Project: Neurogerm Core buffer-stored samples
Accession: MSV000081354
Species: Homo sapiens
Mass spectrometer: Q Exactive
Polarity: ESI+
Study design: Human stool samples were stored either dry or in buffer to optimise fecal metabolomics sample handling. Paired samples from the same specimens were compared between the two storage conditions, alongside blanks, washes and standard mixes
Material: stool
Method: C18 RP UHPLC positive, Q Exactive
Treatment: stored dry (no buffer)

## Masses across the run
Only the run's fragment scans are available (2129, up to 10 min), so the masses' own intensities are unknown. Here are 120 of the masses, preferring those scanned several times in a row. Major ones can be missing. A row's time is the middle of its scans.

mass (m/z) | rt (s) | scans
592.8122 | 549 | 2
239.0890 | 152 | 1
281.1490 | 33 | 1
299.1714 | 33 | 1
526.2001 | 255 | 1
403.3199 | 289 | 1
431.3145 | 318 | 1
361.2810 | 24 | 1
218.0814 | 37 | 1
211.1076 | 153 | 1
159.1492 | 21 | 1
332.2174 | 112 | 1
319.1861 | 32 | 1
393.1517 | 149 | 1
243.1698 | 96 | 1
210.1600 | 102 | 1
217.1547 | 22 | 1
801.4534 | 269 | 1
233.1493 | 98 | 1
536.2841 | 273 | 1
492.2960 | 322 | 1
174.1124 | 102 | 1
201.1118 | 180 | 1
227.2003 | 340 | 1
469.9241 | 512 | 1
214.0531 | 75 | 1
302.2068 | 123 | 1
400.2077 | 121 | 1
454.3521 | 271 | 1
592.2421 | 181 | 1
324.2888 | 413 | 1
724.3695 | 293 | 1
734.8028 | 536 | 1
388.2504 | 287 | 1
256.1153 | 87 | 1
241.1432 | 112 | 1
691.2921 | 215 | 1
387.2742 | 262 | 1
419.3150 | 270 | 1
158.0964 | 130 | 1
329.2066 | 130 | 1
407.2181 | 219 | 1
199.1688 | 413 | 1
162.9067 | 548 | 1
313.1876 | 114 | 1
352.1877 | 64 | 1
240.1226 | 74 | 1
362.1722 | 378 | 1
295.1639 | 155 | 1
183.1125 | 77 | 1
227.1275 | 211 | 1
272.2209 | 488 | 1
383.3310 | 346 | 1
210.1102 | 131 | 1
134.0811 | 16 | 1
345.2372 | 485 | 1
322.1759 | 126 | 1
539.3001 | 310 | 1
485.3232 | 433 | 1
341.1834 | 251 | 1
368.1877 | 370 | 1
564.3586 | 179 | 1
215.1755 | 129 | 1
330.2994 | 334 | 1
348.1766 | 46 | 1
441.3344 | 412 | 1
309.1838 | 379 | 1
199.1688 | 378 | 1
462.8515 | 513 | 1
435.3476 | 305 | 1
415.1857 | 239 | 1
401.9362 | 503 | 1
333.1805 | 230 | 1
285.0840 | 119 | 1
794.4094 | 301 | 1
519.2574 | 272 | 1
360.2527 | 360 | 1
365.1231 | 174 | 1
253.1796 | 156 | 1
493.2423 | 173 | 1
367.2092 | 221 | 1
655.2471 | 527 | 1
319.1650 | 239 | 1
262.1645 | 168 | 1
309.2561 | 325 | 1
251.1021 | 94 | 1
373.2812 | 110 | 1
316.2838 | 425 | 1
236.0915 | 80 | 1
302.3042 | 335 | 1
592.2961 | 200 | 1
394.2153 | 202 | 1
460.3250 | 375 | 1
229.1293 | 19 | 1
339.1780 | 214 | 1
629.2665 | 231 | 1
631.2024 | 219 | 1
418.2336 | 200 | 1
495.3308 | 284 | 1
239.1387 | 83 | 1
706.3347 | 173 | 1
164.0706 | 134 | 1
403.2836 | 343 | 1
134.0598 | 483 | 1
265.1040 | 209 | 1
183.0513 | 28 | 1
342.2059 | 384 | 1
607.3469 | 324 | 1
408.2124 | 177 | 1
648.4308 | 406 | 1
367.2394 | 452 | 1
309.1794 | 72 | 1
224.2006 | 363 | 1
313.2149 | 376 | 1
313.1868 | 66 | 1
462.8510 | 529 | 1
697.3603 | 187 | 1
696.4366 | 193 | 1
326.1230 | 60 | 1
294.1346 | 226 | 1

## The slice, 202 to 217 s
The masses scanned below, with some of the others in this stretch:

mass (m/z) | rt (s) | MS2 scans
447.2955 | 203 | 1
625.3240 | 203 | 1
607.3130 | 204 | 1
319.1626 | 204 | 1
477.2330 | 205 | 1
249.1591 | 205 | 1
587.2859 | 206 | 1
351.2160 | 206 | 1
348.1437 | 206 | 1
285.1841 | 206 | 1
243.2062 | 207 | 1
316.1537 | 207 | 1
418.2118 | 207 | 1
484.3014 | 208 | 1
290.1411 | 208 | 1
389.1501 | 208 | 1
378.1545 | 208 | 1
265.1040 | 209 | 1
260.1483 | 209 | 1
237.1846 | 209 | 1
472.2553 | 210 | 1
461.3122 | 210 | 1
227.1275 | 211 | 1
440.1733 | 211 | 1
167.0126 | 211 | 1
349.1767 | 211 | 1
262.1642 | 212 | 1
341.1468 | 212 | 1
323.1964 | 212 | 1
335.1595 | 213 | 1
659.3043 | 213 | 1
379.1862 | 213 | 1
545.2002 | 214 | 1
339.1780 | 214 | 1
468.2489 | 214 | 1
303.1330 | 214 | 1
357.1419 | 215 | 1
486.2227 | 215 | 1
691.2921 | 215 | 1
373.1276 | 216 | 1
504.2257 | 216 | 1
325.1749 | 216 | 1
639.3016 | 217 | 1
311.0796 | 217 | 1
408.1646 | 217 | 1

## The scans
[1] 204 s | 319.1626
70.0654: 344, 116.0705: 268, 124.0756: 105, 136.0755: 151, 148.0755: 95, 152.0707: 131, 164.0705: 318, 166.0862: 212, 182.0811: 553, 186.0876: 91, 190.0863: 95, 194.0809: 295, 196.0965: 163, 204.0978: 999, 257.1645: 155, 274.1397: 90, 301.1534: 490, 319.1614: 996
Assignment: Best ion formula, uncertain: C15H24N2NaO4+. Estimated probability 0.55.
Peak formulas, by exact mass: 70.0654 C4H8N+ | 116.0705 C5H10NO2+ | 124.0756 C7H10NO+ | 136.0755 C8H10NO+ | 148.0755 C9H10NO+ | 152.0707 C8H10NO2+ | 164.0705 C9H10NO2+ | 166.0862 C9H12NO2+ | 182.0811 C9H12NO3+ | 190.0863 C11H12NO2+ | 194.0809 C10H12NO3+ | 196.0965 C10H14NO3+ | 301.1534 C15H22N2NaO3+ loss of H2O | 319.1614 C15H24N2NaO4+ precursor

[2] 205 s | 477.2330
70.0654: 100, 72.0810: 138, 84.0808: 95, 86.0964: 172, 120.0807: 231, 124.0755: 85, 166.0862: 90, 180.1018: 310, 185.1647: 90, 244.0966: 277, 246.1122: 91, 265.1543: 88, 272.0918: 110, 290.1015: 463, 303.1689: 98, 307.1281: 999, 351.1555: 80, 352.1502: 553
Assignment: Fragments with one fitting formula: 120.0807 C8H10N+, 86.0964 C5H12N+, 84.0808 C5H10N+, 72.0810 C4H10N+, 70.0654 C4H8N+. Commonly read as 120.0807 (phenylalanine immonium), 86.0964 (leucine or isoleucine immonium), though other structures fit. Ranked ion formulas (unconfirmed): C23H33N4O7+ 0.12.

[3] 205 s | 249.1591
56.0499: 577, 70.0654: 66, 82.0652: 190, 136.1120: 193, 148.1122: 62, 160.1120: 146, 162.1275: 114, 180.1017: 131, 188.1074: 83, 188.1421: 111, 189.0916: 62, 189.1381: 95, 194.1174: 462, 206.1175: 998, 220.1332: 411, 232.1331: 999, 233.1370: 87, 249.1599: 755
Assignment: Ion C14H21N2O2+, likely [M+H]+ of C14H20N2O2; structure open. Estimated probability 0.82.
Peak formulas, by exact mass: 56.0499 C3H6N+ | 70.0654 C4H8N+ | 82.0652 C5H8N+ | 136.1120 C9H14N+ | 148.1122 C10H14N+ | 160.1120 C11H14N+ loss of C3H7NO2 | 162.1275 C11H16N+ loss of C3H5NO2 | 180.1017 C10H14NO2+ loss of C4H7N | 188.1074 C12H14NO+ loss of C2H7NO | 189.0916 C12H13O2+ loss of C2H8N2 | 189.1381 C12H17N2+ loss of C2H4O2 | 194.1174 C11H16NO2+ loss of C3H5N | 206.1175 C12H16NO2+ loss of C2H5N | 220.1332 C13H18NO2+ loss of CH3N | 232.1331 C14H18NO2+ loss of NH3 | 249.1599 C14H21N2O2+ precursor

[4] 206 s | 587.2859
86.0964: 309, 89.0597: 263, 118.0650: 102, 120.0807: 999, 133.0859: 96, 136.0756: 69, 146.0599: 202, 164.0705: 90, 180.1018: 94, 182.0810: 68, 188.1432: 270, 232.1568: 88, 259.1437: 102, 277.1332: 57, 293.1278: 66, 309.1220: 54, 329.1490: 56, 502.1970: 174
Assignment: Ion C33H39N4O6+, likely [M+H]+ of C33H38N4O6; structure open. Estimated probability 0.93. Class: Carboxylic acids and derivatives.
Peak formulas, by exact mass: 86.0964 C5H12N+ | 118.0650 C8H8N+ | 120.0807 C8H10N+ | 136.0756 C8H10NO+ | 146.0599 C9H8NO+ | 164.0705 C9H10NO2+ | 180.1018 C10H14NO2+ | 182.0810 C9H12NO3+ | 188.1432 C13H18N+ | 259.1437 C15H19N2O2+ | 277.1332 C18H17N2O+ | 293.1278 C18H17N2O2+ | 309.1220 C18H17N2O3+ | 329.1490 C18H21N2O4+ | 502.1970 C28H28N3O6+ loss of C5H11N

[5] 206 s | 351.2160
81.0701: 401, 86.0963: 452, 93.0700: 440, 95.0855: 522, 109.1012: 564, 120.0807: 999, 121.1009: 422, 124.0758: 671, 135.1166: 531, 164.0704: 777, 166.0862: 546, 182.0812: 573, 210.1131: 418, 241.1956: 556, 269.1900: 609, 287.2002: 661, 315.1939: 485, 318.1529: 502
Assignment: Losses from the precursor: 2 H2O to 315.1939, CH2O2 + H2O to 287.2002. Fragments with one fitting formula: 135.1166 C10H15+, 124.0758 C7H10NO+, 121.1009 C9H13+, 120.0807 C8H10N+, 109.1012 C8H13+, 95.0855 C7H11+, 93.0700 C7H9+, 86.0963 C5H12N+, 81.0701 C6H9+. Commonly read as 120.0807 (phenylalanine immonium), 86.0963 (leucine or isoleucine immonium), though other structures fit.

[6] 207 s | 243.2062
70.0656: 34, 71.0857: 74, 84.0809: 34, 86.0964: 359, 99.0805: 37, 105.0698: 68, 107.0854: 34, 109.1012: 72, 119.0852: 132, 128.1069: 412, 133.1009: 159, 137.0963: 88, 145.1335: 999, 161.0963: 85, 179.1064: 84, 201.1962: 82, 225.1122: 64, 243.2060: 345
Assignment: Ion C13H27N2O2+, likely [M+H]+ of C13H26N2O2; structure open. Estimated probability 0.94. Class: Carboximidic acids and derivatives.
Peak formulas, by exact mass: 71.0857 C5H11+ | 86.0964 C5H12N+ | 105.0698 C8H9+ | 109.1012 C8H13+ | 119.0852 C9H11+ | 128.1069 C7H14NO+ | 133.1009 C10H13+ | 145.1335 C7H17N2O+ loss of C6H10O | 201.1962 C11H25N2O+ loss of C2H2O | 243.2060 C13H27N2O2+ precursor

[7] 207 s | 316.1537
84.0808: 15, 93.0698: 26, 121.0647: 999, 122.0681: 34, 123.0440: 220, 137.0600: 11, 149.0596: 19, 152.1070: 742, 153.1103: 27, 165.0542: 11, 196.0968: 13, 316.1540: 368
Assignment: Ion C18H22NO4+, likely [M+H]+ of C18H21NO4; structure open. Estimated probability 0.99.
Peak formulas, by exact mass: 121.0647 C8H9O+ | 123.0440 C7H7O2+ | 152.1070 C9H14NO+ | 316.1540 C18H22NO4+ precursor
Candidates for C18H21NO4 [M+H]+, with the chance of each: CN(CCc1ccc(O)cc1)C(=O)CCc1ccc(O)c(O)c1 (in silico) 20% | something else 80%

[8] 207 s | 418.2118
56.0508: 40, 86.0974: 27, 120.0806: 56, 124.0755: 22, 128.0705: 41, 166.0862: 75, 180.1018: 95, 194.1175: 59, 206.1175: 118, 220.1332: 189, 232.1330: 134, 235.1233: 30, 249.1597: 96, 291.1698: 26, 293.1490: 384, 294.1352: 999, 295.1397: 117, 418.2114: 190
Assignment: Fragments with one fitting formula: 120.0806 C8H10N+.

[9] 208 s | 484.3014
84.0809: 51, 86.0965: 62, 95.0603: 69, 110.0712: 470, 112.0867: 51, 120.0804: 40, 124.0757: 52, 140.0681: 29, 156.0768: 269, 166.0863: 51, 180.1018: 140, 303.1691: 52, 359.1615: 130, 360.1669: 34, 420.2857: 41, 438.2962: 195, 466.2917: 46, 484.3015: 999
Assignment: Best ion formula, uncertain: C24H42N3O7+. Estimated probability 0.53.
Peak formulas, by exact mass: 84.0809 C5H10N+ | 86.0965 C5H12N+ | 95.0603 C5H7N2+ | 110.0712 C5H8N3+ | 112.0867 C5H10N3+ | 120.0804 C8H10N+ | 124.0757 C7H10NO+ | 156.0768 C6H10N3O2+ | 166.0863 C9H12NO2+ | 180.1018 C10H14NO2+ | 420.2857 C23H38N3O4+ loss of CH2O2 + H2O | 438.2962 C23H40N3O5+ loss of CH2O2 | 466.2917 C24H40N3O6+ loss of H2O | 484.3015 C24H42N3O7+ precursor

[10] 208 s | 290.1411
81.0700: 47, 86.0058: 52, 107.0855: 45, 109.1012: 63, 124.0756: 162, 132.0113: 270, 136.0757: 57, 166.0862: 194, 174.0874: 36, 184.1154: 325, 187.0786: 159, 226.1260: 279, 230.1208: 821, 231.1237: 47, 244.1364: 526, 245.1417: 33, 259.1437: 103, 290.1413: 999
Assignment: Best ion formula, uncertain: C13H24NO4S+. Estimated probability 0.71. Class: Carboxylic acids and derivatives.
Peak formulas, by exact mass: 81.0700 C6H9+ | 86.0058 C3H4NS+ | 107.0855 C8H11+ | 109.1012 C8H13+ | 124.0756 C7H10NO+ | 132.0113 C4H6NO2S+ | 136.0757 C8H10NO+ | 166.0862 C9H12NO2+ | 184.1154 C10H18NS+ | 187.0786 C9H15O2S+ | 226.1260 C12H20NOS+ loss of CH2O2 + H2O | 230.1208 C11H20NO2S+ loss of C2H4O2 | 244.1364 C12H22NO2S+ loss of CH2O2 | 290.1413 C13H24NO4S+ precursor

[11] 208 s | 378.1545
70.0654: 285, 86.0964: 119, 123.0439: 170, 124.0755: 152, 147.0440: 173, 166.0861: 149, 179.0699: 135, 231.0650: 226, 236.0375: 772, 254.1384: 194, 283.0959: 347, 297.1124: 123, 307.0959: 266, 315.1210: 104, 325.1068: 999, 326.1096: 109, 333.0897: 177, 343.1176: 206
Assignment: Best ion formula, uncertain: C19H24NO7+. This scan alone may not settle the call. Estimated probability 0.69.
Peak formulas, by exact mass: 70.0654 C4H8N+ | 86.0964 C5H12N+ | 123.0439 C7H7O2+ | 124.0755 C7H10NO+ | 147.0440 C9H7O2+ | 166.0861 C9H12NO2+ | 179.0699 C10H11O3+ | 231.0650 C13H11O4+ | 254.1384 C13H20NO4+ | 283.0959 C17H15O4+ | 297.1124 C18H17O4+ | 307.0959 C19H15O4+ | 315.1210 C18H19O5+ loss of CH5NO2 | 325.1068 C19H17O5+ loss of 2 H2O + NH3 | 343.1176 C19H19O6+ loss of H2O + NH3

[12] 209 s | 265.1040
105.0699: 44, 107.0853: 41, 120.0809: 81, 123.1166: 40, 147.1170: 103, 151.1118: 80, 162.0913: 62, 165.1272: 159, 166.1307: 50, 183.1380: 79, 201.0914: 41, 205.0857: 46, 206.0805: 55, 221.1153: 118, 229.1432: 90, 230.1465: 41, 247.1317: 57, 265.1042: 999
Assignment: Losses from the precursor: CO2 to 221.1153. Fragments with one fitting formula: 151.1118 C10H15O+, 123.1166 C9H15+, 107.0853 C8H11+, 105.0699 C8H9+.

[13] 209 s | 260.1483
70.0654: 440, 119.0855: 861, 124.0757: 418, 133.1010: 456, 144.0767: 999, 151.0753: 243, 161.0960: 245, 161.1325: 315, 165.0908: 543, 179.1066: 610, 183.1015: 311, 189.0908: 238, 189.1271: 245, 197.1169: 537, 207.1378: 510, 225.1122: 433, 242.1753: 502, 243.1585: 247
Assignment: Composition C12H22NO5+; not identified further. Another ion of the same compound would help confirm this. Estimated probability 0.92.
Peak formulas, by exact mass: 119.0855 C9H11+ | 133.1010 C10H13+ | 151.0753 C9H11O2+ | 161.0960 C11H13O+ | 165.0908 C10H13O2+ | 179.1066 C11H15O2+ | 183.1015 C10H15O3+ loss of C2H7NO2 | 189.0908 C12H13O2+ | 197.1169 C11H17O3+ loss of CH5NO2 | 225.1122 C12H17O4+ loss of H2O + NH3

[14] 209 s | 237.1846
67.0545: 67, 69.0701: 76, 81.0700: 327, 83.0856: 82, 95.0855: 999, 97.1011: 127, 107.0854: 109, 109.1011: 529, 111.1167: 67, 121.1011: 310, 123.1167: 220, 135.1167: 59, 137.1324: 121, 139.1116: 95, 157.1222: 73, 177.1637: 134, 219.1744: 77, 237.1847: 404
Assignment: Ion C15H25O2+, likely [M+H]+ of C15H24O2; structure open. Estimated probability 0.87.
Peak formulas, by exact mass: 67.0545 C5H7+ | 69.0701 C5H9+ | 81.0700 C6H9+ | 83.0856 C6H11+ | 95.0855 C7H11+ | 97.1011 C7H13+ | 107.0854 C8H11+ | 109.1011 C8H13+ | 111.1167 C8H15+ | 121.1011 C9H13+ | 123.1167 C9H15+ | 135.1167 C10H15+ | 137.1324 C10H17+ | 139.1116 C9H15O+ loss of C6H10O | 157.1222 C9H17O2+ loss of C6H8 | 177.1637 C13H21+ loss of C2H4O2 | 219.1744 C15H23O+ loss of H2O | 237.1847 C15H25O2+ precursor

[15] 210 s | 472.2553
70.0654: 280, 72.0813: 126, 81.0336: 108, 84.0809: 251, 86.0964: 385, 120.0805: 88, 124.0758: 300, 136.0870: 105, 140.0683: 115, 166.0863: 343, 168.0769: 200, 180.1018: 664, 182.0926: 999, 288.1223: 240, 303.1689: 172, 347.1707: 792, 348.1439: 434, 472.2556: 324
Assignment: Fragments with one fitting formula: 124.0758 C7H10NO+, 120.0805 C8H10N+, 86.0964 C5H12N+, 84.0809 C5H10N+, 81.0336 C5H5O+, 72.0813 C4H10N+, 70.0654 C4H8N+. Commonly read as 86.0964 (leucine or isoleucine immonium), 84.0809 (lysine or pipecolate immonium), 70.0654 (proline immonium), though other structures fit.

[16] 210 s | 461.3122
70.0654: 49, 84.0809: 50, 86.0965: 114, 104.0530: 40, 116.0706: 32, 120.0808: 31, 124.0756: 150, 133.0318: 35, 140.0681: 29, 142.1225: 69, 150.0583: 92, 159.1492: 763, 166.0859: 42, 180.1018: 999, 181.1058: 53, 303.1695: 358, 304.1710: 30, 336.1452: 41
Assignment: Fragments with one fitting formula: 159.1492 C8H19N2O+, 124.0756 C7H10NO+, 86.0965 C5H12N+, 84.0809 C5H10N+. Ranked ion formulas (unconfirmed): C25H41N4O4+ 0.12.

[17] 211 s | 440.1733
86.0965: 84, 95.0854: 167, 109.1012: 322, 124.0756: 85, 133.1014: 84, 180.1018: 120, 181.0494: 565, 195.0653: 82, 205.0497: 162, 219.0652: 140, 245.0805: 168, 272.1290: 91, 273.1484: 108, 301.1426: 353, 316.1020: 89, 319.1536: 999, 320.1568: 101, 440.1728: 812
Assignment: Best ion formula, uncertain: C21H30NO7S+. Estimated probability 0.69.
Peak formulas, by exact mass: 86.0965 C5H12N+ | 95.0854 C7H11+ | 109.1012 C8H13+ | 124.0756 C7H10NO+ | 133.1014 C10H13+ | 180.1018 C10H14NO2+ | 181.0494 C9H9O4+ | 195.0653 C10H11O4+ | 205.0497 C11H9O4+ | 219.0652 C12H11O4+ | 245.0805 C14H13O4+ | 272.1290 C16H18NO3+ | 273.1484 C17H21O3+ | 301.1426 C18H21O4+ | 319.1536 C18H23O5+ | 440.1728 C21H30NO7S+ precursor

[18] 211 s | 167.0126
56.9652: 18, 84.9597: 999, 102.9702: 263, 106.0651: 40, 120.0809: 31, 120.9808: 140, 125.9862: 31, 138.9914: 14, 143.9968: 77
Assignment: Reads as inorganic or metal-containing ion. Estimated probability 0.80.

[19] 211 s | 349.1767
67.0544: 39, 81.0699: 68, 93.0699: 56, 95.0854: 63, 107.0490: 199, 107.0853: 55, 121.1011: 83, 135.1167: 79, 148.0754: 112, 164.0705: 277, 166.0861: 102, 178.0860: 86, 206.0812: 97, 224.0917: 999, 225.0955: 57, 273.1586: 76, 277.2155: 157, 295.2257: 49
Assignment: Fragments with one fitting formula: 135.1167 C10H15+, 121.1011 C9H13+, 107.0853 C8H11+, 107.0490 C7H7O+, 95.0854 C7H11+, 93.0699 C7H9+, 81.0699 C6H9+. Ranked ion formulas (unconfirmed): C18H25N2O5+ 0.30.

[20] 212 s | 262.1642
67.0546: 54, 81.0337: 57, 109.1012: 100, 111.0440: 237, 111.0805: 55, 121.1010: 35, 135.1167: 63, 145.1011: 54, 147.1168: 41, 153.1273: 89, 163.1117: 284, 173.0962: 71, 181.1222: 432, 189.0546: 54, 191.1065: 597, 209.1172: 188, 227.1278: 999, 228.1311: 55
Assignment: Ion C12H24NO5+, likely [M+NH4]+ of C12H20O5; structure open. Estimated probability 0.99.
Peak formulas, by exact mass: 67.0546 C5H7+ | 81.0337 C5H5O+ | 109.1012 C8H13+ | 111.0440 C6H7O2+ | 111.0805 C7H11O+ | 135.1167 C10H15+ | 145.1011 C11H13+ | 147.1168 C11H15+ | 153.1273 C10H17O+ | 163.1117 C11H15O+ | 173.0962 C12H13O+ | 181.1222 C11H17O2+ | 191.1065 C12H15O2+ | 209.1172 C12H17O3+ loss of 2 H2O + NH3 | 227.1278 C12H19O4+ loss of H2O + NH3

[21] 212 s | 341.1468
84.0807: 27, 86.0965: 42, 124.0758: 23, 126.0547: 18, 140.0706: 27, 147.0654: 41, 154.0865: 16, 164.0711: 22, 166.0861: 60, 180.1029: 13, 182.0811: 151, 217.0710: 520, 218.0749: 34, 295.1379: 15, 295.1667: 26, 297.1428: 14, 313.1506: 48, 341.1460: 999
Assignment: Best ion formula, uncertain: C17H22N2NaO4+. Estimated probability 0.53.
Peak formulas, by exact mass: 84.0807 C5H10N+ | 86.0965 C5H12N+ | 124.0758 C7H10NO+ | 140.0706 C7H10NO2+ | 147.0654 C6H11O4+ | 164.0711 C9H10NO2+ | 166.0861 C9H12NO2+ | 182.0811 C9H12NO3+ | 217.0710 C10H12NNaO3+• | 313.1506 C16H22N2NaO3+ loss of CO | 341.1460 C17H22N2NaO4+ precursor

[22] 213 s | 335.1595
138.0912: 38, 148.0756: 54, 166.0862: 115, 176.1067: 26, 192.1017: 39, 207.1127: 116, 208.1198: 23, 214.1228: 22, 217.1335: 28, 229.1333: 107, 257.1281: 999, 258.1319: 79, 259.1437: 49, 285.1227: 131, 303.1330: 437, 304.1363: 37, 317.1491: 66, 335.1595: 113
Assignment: Ion C17H23N2O5+, likely [M+H]+ of C17H22N2O5; structure open. Estimated probability 0.94.
Peak formulas, by exact mass: 148.0756 C9H10NO+ | 166.0862 C9H12NO2+ | 207.1127 C11H15N2O2+ | 229.1333 C14H17N2O+ | 257.1281 C15H17N2O2+ loss of C2H6O3 | 259.1437 C15H19N2O2+ loss of C2H4O3 | 285.1227 C16H17N2O3+ | 303.1330 C16H19N2O4+ loss of CH4O | 317.1491 C17H21N2O4+ loss of H2O | 335.1595 C17H23N2O5+ precursor

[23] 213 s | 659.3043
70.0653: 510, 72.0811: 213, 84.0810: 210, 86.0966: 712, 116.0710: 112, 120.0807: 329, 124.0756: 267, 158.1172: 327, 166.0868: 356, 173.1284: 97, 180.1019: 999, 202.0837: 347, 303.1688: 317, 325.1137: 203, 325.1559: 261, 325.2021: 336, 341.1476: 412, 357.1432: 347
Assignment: Best ion formula, uncertain: C34H44N4NaO8+. Another ion of the same compound would help confirm this. Estimated probability 0.70.
Peak formulas, by exact mass: 70.0653 C4H8N+ | 72.0811 C4H10N+ | 84.0810 C5H10N+ | 86.0966 C5H12N+ | 116.0710 C5H10NO2+ | 120.0807 C8H10N+ | 124.0756 C7H10NO+ | 158.1172 C8H16NO2+ | 166.0868 C9H12NO2+ | 173.1284 C8H17N2O2+ | 180.1019 C10H14NO2+ | 202.0837 C10H13NNaO2+ | 325.1137 C13H17N4O6+

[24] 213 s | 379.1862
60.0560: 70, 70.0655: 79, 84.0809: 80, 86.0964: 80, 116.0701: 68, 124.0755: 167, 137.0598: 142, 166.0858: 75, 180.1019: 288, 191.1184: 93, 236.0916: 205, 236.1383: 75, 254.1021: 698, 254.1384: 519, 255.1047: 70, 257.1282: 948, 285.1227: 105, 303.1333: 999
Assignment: Fragments with one fitting formula: 116.0701 C5H10NO2+, 86.0964 C5H12N+, 84.0809 C5H10N+, 70.0655 C4H8N+. Ranked ion formulas (unconfirmed): C19H27N2O6+ 0.41.

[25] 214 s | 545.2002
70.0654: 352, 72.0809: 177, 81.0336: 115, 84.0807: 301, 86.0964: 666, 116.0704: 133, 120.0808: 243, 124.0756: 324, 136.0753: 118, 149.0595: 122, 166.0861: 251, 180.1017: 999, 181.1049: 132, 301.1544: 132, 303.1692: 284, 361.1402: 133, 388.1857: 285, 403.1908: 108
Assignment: Fragments with one fitting formula: 120.0808 C8H10N+, 116.0704 C5H10NO2+, 86.0964 C5H12N+, 84.0807 C5H10N+, 81.0336 C5H5O+, 72.0809 C4H10N+, 70.0654 C4H8N+. Commonly read as 120.0808 (phenylalanine immonium), 86.0964 (leucine or isoleucine immonium), 84.0807 (lysine or pipecolate immonium), though other structures fit.

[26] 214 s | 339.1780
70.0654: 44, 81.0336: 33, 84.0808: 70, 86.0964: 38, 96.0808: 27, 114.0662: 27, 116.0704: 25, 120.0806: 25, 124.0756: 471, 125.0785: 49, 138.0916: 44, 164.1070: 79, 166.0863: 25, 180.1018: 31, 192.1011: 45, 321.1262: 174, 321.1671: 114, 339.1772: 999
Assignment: Losses from the precursor: H2O to 321.1671. Fragments with one fitting formula: 164.1070 C10H14NO+, 138.0916 C8H12NO+, 124.0756 C7H10NO+, 120.0806 C8H10N+, 116.0704 C5H10NO2+, 114.0662 C4H8N3O+, 96.0808 C6H10N+, 86.0964 C5H12N+, 84.0808 C5H10N+, 81.0336 C5H5O+, 70.0654 C4H8N+.

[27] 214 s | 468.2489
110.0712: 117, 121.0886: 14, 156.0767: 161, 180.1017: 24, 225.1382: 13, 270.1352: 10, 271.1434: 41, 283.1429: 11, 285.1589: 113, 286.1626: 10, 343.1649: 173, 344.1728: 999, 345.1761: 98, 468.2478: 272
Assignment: Ranked ion formulas (unconfirmed): C26H34N3O5+ 0.78. Top candidate: [M+H]+ of C26H33N3O5. Assuming C26H34N3O5+: peaks explained: 343.1649 C19H23N2O4+, 285.1589 C17H21N2O2+, 271.1434 C16H19N2O2+, 156.0767 C6H10N3O2+, 110.0712 C5H8N3+.

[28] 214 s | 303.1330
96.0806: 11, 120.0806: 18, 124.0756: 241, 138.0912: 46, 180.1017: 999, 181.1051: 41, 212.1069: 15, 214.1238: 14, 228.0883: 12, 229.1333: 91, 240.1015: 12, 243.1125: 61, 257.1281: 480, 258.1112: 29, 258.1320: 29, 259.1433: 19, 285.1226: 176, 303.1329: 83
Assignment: Composition C16H19N2O4+; not identified further. Estimated probability 0.99.
Peak formulas, by exact mass: 124.0756 C7H10NO+ | 138.0912 C8H12NO+ | 180.1017 C10H14NO2+ | 229.1333 C14H17N2O+ loss of C2H2O3 | 243.1125 C14H15N2O2+ loss of C2H4O2 | 257.1281 C15H17N2O2+ loss of CH2O2 | 285.1226 C16H17N2O3+ loss of H2O | 303.1329 C16H19N2O4+ precursor

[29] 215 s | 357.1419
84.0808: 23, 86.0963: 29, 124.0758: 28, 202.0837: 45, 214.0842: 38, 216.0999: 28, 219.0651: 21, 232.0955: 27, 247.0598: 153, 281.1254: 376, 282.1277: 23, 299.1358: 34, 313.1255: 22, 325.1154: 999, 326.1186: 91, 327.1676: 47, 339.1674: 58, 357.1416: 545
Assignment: Elutes with scan 22, and together they fit one molecule, C17H22N2O5, as [M+H]+ there and [M+Na]+ here. The ion is then C17H22N2NaO5+.
Peak formulas, by exact mass: 202.0837 C10H13NNaO2+ | 247.0598 C13H11O5+ | 281.1254 C15H18N2NaO2+ loss of C2H4O3 | 325.1154 C16H18N2NaO4+ loss of CH4O | 357.1416 C17H22N2NaO5+ precursor

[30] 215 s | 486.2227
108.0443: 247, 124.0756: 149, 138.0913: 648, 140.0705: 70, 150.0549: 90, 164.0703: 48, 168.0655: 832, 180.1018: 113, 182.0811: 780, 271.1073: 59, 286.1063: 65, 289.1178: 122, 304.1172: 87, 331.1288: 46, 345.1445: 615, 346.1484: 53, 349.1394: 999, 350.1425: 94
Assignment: Fragments with one fitting formula: 168.0655 C8H10NO3+, 140.0705 C7H10NO2+, 138.0913 C8H12NO+, 124.0756 C7H10NO+, 108.0443 C6H6NO+. Ranked ion formulas (unconfirmed): C25H32N3O7+ 0.21.

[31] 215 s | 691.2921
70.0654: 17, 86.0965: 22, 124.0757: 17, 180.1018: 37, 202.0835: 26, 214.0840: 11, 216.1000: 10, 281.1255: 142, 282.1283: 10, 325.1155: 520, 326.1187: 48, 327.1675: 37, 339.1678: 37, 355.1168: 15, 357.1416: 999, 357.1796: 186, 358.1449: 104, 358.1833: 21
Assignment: Comes out with scan 22, and together they fit one molecule, C17H22N2O5, as [M+H]+ there and [2M+Na]+ here. The ion is then C34H44N4NaO10+.

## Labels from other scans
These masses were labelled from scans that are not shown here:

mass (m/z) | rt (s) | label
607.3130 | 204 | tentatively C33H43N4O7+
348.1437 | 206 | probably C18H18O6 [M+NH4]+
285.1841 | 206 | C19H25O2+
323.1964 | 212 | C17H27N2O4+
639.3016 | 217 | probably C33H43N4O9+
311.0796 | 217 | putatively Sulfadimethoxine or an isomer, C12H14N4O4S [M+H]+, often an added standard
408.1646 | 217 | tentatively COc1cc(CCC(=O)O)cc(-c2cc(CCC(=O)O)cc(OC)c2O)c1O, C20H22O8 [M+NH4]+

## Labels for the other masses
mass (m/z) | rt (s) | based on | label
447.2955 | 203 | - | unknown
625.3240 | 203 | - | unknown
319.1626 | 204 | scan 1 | tentatively C15H24N2NaO4+
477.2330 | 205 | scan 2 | unknown
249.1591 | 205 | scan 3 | probably C14H20N2O2 [M+H]+
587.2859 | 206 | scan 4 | probably C33H38N4O6 [M+H]+
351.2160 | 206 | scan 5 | unknown
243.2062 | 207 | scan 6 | probably C13H26N2O2 [M+H]+
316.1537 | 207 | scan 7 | probably C18H21NO4 [M+H]+
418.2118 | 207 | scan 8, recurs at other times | unknown (perhaps background, or a peak's tail)
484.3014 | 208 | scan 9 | tentatively C24H42N3O7+
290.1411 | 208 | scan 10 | tentatively C13H24NO4S+
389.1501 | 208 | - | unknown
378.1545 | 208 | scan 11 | tentatively C19H24NO7+
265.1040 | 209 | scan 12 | unknown
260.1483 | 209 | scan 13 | probably C12H22NO5+
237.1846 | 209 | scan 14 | probably C15H24O2 [M+H]+
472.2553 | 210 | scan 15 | unknown
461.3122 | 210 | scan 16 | unknown
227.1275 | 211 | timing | probably [M+H-H2O]+ of the molecule that gives 262.1642 (C12H20O5)
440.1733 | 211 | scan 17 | tentatively C21H30NO7S+
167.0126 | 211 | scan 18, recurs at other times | probably an inorganic or metal-containing ion (perhaps background, or a peak's tail)
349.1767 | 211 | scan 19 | unknown
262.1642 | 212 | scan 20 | probably C12H20O5 [M+NH4]+
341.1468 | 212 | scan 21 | tentatively C17H22N2NaO4+
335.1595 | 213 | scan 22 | probably C17H22N2O5 [M+H]+
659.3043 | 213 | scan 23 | tentatively C34H44N4NaO8+
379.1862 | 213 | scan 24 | unknown
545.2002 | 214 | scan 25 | unknown
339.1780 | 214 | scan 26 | unknown
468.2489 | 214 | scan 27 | unknown
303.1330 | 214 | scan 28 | C16H19N2O4+
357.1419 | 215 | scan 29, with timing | probably [M+Na]+ of the molecule that gives 335.1595 (C17H22N2O5)
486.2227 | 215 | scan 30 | unknown
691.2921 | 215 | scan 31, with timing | probably [2M+Na]+ of the molecule that gives 335.1595 (C17H22N2O5)
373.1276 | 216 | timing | probably [M+H-H2O]+ of the molecule that gives 408.1646 (C20H22O8)
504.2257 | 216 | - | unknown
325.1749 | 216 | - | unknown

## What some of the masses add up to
- At 212 s, 2 masses probably come from one molecule, C12H20O5: 262.1642 [M+NH4]+ and 227.1275 [M+H-H2O]+.
- At 213 s, 3 masses probably come from one molecule, C17H22N2O5: 335.1595 [M+H]+, 357.1419 [M+Na]+ and 691.2921 [2M+Na]+.
- At 217 s, 2 masses probably come from one molecule, tentatively COc1cc(CCC(=O)O)cc(-c2cc(CCC(=O)O)cc(OC)c2O)c1O (C20H22O8): 408.1646 [M+NH4]+ and 373.1276 [M+H-H2O]+.